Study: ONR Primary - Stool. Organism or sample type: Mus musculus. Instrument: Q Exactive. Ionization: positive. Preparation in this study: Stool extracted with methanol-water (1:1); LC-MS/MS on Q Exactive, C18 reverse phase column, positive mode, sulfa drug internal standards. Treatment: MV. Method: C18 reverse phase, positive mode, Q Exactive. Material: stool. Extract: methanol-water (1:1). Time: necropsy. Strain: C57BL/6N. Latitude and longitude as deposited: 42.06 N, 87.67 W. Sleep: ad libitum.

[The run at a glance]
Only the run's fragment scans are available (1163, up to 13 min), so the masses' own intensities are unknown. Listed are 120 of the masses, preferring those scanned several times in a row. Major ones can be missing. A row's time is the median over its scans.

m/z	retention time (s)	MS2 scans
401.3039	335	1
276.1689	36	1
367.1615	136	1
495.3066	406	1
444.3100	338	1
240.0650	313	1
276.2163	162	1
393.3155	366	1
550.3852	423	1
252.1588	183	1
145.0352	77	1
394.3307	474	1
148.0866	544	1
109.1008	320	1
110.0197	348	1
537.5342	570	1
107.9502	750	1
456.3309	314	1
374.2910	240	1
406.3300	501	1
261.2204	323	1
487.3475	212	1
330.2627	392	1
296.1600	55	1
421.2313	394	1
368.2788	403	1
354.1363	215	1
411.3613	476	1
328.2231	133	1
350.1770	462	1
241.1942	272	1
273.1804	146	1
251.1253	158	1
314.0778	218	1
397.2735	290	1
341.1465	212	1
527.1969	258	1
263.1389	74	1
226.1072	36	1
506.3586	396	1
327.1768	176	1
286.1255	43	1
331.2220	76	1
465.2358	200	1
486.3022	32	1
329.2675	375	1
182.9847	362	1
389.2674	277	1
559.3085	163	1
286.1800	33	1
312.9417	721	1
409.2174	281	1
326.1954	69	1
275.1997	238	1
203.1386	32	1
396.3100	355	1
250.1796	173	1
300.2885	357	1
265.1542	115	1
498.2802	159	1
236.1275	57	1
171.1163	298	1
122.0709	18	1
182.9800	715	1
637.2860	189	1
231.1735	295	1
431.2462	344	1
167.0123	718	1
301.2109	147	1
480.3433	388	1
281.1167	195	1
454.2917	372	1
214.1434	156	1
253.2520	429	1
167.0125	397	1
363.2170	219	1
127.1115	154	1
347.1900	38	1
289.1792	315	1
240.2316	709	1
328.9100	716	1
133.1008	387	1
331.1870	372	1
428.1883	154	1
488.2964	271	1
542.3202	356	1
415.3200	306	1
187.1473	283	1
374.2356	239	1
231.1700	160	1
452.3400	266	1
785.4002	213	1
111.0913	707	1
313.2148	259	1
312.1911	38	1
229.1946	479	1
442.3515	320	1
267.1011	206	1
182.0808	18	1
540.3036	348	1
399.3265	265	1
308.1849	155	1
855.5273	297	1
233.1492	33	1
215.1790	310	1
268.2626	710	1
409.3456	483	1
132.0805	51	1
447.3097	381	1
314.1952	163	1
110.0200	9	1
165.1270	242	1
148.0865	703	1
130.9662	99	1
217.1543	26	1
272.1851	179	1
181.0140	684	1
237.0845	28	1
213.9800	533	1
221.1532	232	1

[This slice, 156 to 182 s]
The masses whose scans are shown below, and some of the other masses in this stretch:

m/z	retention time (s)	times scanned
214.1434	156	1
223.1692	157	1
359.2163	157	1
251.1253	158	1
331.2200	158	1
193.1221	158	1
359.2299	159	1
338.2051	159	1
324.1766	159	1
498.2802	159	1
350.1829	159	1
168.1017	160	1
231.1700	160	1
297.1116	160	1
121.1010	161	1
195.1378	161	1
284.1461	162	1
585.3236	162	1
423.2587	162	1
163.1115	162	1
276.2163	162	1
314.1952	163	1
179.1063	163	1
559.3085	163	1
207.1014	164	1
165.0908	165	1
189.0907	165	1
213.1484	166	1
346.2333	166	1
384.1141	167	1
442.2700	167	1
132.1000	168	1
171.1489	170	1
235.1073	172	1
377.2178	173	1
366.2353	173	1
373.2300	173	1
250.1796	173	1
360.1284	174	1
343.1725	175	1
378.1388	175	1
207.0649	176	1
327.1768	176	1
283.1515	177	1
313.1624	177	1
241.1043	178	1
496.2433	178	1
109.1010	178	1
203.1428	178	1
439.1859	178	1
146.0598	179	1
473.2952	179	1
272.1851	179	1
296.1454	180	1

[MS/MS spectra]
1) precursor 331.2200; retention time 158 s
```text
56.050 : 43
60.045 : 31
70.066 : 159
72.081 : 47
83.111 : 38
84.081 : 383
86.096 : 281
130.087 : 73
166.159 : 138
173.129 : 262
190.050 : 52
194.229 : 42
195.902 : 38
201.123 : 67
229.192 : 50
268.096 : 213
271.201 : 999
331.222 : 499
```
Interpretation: Ion formula probably C16H31N2O5+.

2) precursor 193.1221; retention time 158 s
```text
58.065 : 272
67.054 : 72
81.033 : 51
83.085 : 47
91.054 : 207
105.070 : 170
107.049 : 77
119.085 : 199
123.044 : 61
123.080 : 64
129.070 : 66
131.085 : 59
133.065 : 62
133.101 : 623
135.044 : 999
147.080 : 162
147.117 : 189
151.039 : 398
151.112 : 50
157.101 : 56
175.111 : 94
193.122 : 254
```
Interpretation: Precursor loses CH2O2 to 147.117, C2H6O to 147.080, C2H4O2 to 133.101. Ion formula probably C12H17O2+. This scan alone may not settle the call.
Ranked candidates for C12H16O2 [M+H]+:
CC(=O)OC1CC2CC1C1CC=CC21 (0.17)
C=C(C)C1C=CC2(C)OC(=O)CC2C1 (0.05)
not listed (0.78)

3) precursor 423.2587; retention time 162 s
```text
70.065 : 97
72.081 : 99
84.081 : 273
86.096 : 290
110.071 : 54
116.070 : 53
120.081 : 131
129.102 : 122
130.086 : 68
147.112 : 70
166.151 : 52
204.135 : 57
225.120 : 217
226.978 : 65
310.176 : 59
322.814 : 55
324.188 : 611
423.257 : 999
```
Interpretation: Ion formula probably C19H36N4NaO5+.

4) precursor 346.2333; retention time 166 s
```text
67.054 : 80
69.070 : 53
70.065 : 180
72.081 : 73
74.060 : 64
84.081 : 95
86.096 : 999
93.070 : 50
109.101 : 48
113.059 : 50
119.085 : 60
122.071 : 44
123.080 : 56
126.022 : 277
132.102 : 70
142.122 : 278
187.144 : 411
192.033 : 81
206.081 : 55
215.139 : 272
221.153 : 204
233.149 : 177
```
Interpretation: Likely formula C16H31N3O5 ([M+H]+, ion C16H32N3O5+). This scan alone may not settle the call.

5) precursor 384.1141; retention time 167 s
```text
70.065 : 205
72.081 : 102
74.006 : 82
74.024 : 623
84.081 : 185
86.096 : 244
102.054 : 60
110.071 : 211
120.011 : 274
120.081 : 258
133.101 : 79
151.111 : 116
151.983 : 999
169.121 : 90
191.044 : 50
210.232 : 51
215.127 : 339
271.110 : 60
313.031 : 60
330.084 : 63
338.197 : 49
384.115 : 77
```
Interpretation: By mass alone: 120.081 C8H10N+, 110.071 C5H8N3+, 86.096 C5H12N+, 74.024 C2H4NO2+, 70.065 C4H8N+. Possible markers: 120.081 (phenylalanine immonium), 110.071 (histidine immonium), 86.096 (leucine or isoleucine immonium). Formula: undetermined. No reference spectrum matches.

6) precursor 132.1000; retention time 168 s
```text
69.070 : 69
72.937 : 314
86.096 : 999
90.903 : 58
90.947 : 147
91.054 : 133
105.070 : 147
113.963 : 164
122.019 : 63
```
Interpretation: Likely formula C6H13NO2 ([M+H]+, ion C6H14NO2+).
Ranked candidates for C6H13NO2 [M+H]+:
Leucine, CC(C)CC(N)C(=O)O (0.14)
Isoleucine, CCC(C)C(N)C(=O)O (0.06)
not listed (0.80)

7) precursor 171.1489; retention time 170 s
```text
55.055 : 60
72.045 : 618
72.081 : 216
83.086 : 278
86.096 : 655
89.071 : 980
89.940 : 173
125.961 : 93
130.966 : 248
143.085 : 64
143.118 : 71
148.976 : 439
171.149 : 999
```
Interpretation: Likely formula C9H18N2O ([M+H]+, ion C9H19N2O+).

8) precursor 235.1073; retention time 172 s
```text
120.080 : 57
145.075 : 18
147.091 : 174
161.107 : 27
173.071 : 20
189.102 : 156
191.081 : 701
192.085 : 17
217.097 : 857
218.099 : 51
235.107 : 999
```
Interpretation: Precursor loses H2O to 217.097, CH2O2 to 189.102. Tentatively 4-(2-hydroxyethyl)-6,7-dimethyl-1H-quinoxaline-2,3-dione, Cc1cc2[nH]c(=O)c(=O)n(CCO)c2cc1C (C12H14N2O3, [M+H]+).
Ranked candidates for C12H14N2O3 [M+H]+:
4-(2-hydroxyethyl)-6,7-dimethyl-1H-quinoxaline-2,3-dione, Cc1cc2[nH]c(=O)c(=O)n(CCO)c2cc1C (0.56)
not listed (0.44)

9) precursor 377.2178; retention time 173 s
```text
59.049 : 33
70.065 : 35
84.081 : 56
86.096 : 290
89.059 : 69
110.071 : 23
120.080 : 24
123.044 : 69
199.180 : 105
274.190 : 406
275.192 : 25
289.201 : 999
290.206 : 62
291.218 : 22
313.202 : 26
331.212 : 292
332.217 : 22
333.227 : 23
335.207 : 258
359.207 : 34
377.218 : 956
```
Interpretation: Precursor loses C2H2O to 335.207, CH2O2 to 331.212. By mass alone: 123.044 C7H7O2+, 89.059 C4H9O2+, 86.096 C5H12N+, 84.081 C5H10N+. Possible markers: 86.096 (leucine or isoleucine immonium). Candidate ion formulas, none certain: C19H29N4O4+ 0.53. If right, neutral C19H28N4O4, [M+H]+. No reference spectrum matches.

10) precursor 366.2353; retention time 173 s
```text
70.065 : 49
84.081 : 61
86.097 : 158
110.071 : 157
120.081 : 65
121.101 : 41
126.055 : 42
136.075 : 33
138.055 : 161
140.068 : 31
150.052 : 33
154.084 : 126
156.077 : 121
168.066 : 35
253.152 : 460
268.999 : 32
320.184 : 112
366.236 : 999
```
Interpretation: Ion formula probably C17H33N3NaO4+.

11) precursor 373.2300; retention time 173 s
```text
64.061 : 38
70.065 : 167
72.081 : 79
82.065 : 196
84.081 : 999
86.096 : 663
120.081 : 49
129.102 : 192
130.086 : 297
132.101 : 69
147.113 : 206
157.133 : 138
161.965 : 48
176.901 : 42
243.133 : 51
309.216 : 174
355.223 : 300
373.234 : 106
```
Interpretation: By mass alone: 147.113 C6H15N2O2+, 130.086 C6H12NO2+, 86.096 C5H12N+, 84.081 C5H10N+, 82.065 C5H8N+. Possible markers: 86.096 (leucine or isoleucine immonium), 84.081 (lysine or pipecolate immonium). Formula: undetermined. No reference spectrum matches.

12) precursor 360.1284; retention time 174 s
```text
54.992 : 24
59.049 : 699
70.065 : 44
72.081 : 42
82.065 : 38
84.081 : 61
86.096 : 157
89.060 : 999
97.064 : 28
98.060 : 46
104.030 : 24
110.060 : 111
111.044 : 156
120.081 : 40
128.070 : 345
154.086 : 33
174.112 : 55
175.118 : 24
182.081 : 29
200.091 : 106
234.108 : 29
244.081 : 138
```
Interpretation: Ion formula probably C15H22NO9+. This ion alone may not settle the call.

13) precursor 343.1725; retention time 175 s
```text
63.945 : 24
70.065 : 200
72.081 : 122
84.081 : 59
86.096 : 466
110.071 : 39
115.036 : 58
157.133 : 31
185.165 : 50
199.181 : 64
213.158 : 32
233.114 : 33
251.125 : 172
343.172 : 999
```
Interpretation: By mass alone: 110.071 C5H8N3+, 86.096 C5H12N+, 84.081 C5H10N+, 72.081 C4H10N+, 70.065 C4H8N+. Possible markers: 86.096 (leucine or isoleucine immonium), 70.065 (proline immonium). Formula: undetermined. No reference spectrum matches.

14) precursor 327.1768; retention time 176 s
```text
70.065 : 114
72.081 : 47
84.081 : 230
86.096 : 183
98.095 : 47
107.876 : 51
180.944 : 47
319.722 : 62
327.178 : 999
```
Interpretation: By mass alone: 86.096 C5H12N+, 84.081 C5H10N+, 72.081 C4H10N+, 70.065 C4H8N+. Possible markers: 86.096 (leucine or isoleucine immonium), 84.081 (lysine or pipecolate immonium), 70.065 (proline immonium). Formula: undetermined. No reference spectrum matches.

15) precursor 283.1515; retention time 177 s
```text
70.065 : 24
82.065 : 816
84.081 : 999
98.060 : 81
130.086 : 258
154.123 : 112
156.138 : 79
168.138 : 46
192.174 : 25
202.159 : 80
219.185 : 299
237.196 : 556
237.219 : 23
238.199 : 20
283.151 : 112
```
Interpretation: By mass alone: 154.123 C9H16NO+, 130.086 C6H12NO2+, 98.060 C5H8NO+, 84.081 C5H10N+, 82.065 C5H8N+. Possible markers: 84.081 (lysine or pipecolate immonium). Formula: undetermined. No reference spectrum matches.

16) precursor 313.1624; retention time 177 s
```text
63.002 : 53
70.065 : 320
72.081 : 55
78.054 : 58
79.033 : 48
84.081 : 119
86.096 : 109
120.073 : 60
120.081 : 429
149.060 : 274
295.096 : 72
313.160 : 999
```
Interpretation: By mass alone: 120.081 C8H10N+, 86.096 C5H12N+, 84.081 C5H10N+, 72.081 C4H10N+, 70.065 C4H8N+. Possible markers: 120.081 (phenylalanine immonium), 86.096 (leucine or isoleucine immonium), 84.081 (lysine or pipecolate immonium). Formula: undetermined. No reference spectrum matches.

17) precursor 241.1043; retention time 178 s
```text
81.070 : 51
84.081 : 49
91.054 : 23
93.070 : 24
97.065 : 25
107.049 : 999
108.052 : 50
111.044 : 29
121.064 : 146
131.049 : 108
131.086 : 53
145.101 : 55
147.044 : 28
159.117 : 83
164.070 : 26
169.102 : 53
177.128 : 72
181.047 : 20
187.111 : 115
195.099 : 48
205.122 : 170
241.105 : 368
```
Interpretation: Ion formula probably C10H18NaO5+. This ion alone may not settle the call.

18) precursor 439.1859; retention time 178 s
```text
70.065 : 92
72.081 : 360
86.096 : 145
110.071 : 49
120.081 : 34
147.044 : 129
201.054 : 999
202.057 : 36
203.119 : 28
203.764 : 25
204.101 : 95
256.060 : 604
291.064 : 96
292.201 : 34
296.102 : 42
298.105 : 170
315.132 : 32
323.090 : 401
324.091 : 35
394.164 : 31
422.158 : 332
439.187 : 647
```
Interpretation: Precursor loses NH3 to 422.158. Likely formula C24H26N2O6 ([M+H]+, ion C24H27N2O6+).

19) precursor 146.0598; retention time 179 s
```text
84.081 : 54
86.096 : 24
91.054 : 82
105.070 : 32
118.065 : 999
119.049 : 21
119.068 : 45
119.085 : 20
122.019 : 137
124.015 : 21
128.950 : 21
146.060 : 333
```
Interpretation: Precursor loses CO to 118.065. The ion is C9H8NO+. Likely class: Indoles and derivatives. This scan alone may not settle the call.

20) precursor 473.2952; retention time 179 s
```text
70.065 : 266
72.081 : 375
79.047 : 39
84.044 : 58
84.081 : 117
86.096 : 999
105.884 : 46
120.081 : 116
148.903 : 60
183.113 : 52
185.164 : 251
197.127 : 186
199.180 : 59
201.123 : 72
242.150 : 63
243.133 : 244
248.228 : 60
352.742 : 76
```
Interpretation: Ion formula probably C22H41N4O7+.

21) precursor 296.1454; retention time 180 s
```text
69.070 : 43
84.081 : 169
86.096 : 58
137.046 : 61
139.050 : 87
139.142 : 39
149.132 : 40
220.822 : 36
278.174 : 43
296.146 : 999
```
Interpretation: Tentatively CSc1ccc(C2CN3CCCC3c3ccccc32)cc1 (C19H21NS, [M+H]+). This scan alone may not settle the call.
Ranked candidates for C19H21NS [M+H]+:
CSc1ccc(C2CN3CCCC3c3ccccc32)cc1 (0.59)
not listed (0.41)

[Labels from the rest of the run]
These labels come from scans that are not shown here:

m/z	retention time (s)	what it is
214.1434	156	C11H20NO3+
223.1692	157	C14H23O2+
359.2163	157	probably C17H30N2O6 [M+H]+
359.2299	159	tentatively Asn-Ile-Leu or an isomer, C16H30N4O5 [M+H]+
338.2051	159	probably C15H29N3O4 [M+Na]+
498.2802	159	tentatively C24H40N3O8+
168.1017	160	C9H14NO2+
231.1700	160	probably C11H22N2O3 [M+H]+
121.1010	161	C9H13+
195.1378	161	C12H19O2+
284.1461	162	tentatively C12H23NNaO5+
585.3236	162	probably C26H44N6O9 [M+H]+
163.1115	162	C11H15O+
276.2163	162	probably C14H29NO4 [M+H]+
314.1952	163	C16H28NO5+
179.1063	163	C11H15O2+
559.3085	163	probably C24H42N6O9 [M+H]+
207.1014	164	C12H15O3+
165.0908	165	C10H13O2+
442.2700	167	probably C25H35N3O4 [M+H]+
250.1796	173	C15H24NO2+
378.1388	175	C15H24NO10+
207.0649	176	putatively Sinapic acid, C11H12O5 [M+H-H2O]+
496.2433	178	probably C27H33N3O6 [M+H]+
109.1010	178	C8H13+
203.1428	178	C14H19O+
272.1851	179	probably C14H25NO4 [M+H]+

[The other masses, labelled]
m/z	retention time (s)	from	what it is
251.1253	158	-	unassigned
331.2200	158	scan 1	tentatively C16H31N2O5+
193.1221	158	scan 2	tentatively C12H17O2+
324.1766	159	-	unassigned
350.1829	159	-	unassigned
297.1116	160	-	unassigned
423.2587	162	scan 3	tentatively C19H36N4NaO5+
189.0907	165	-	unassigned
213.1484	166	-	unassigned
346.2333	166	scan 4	probably C16H31N3O5 [M+H]+
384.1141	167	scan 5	unassigned
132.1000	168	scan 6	probably C6H13NO2 [M+H]+
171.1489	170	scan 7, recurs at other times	probably C9H18N2O [M+H]+ (perhaps background, or a peak's tail)
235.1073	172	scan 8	tentatively 4-(2-hydroxyethyl)-6,7-dimethyl-1H-quinoxaline-2,3-dione, C12H14N2O3 [M+H]+
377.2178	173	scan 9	unassigned
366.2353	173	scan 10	tentatively C17H33N3NaO4+
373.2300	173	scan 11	unassigned
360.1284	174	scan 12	tentatively C15H22NO9+
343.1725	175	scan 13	unassigned
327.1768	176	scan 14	unassigned
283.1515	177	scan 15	unassigned
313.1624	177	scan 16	unassigned
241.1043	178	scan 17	tentatively C10H18NaO5+
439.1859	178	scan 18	probably C24H26N2O6 [M+H]+
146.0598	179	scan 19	probably C9H8NO+
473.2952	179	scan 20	tentatively C22H41N4O7+
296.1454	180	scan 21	tentatively CSc1ccc(C2CN3CCCC3c3ccccc32)cc1, C19H21NS [M+H]+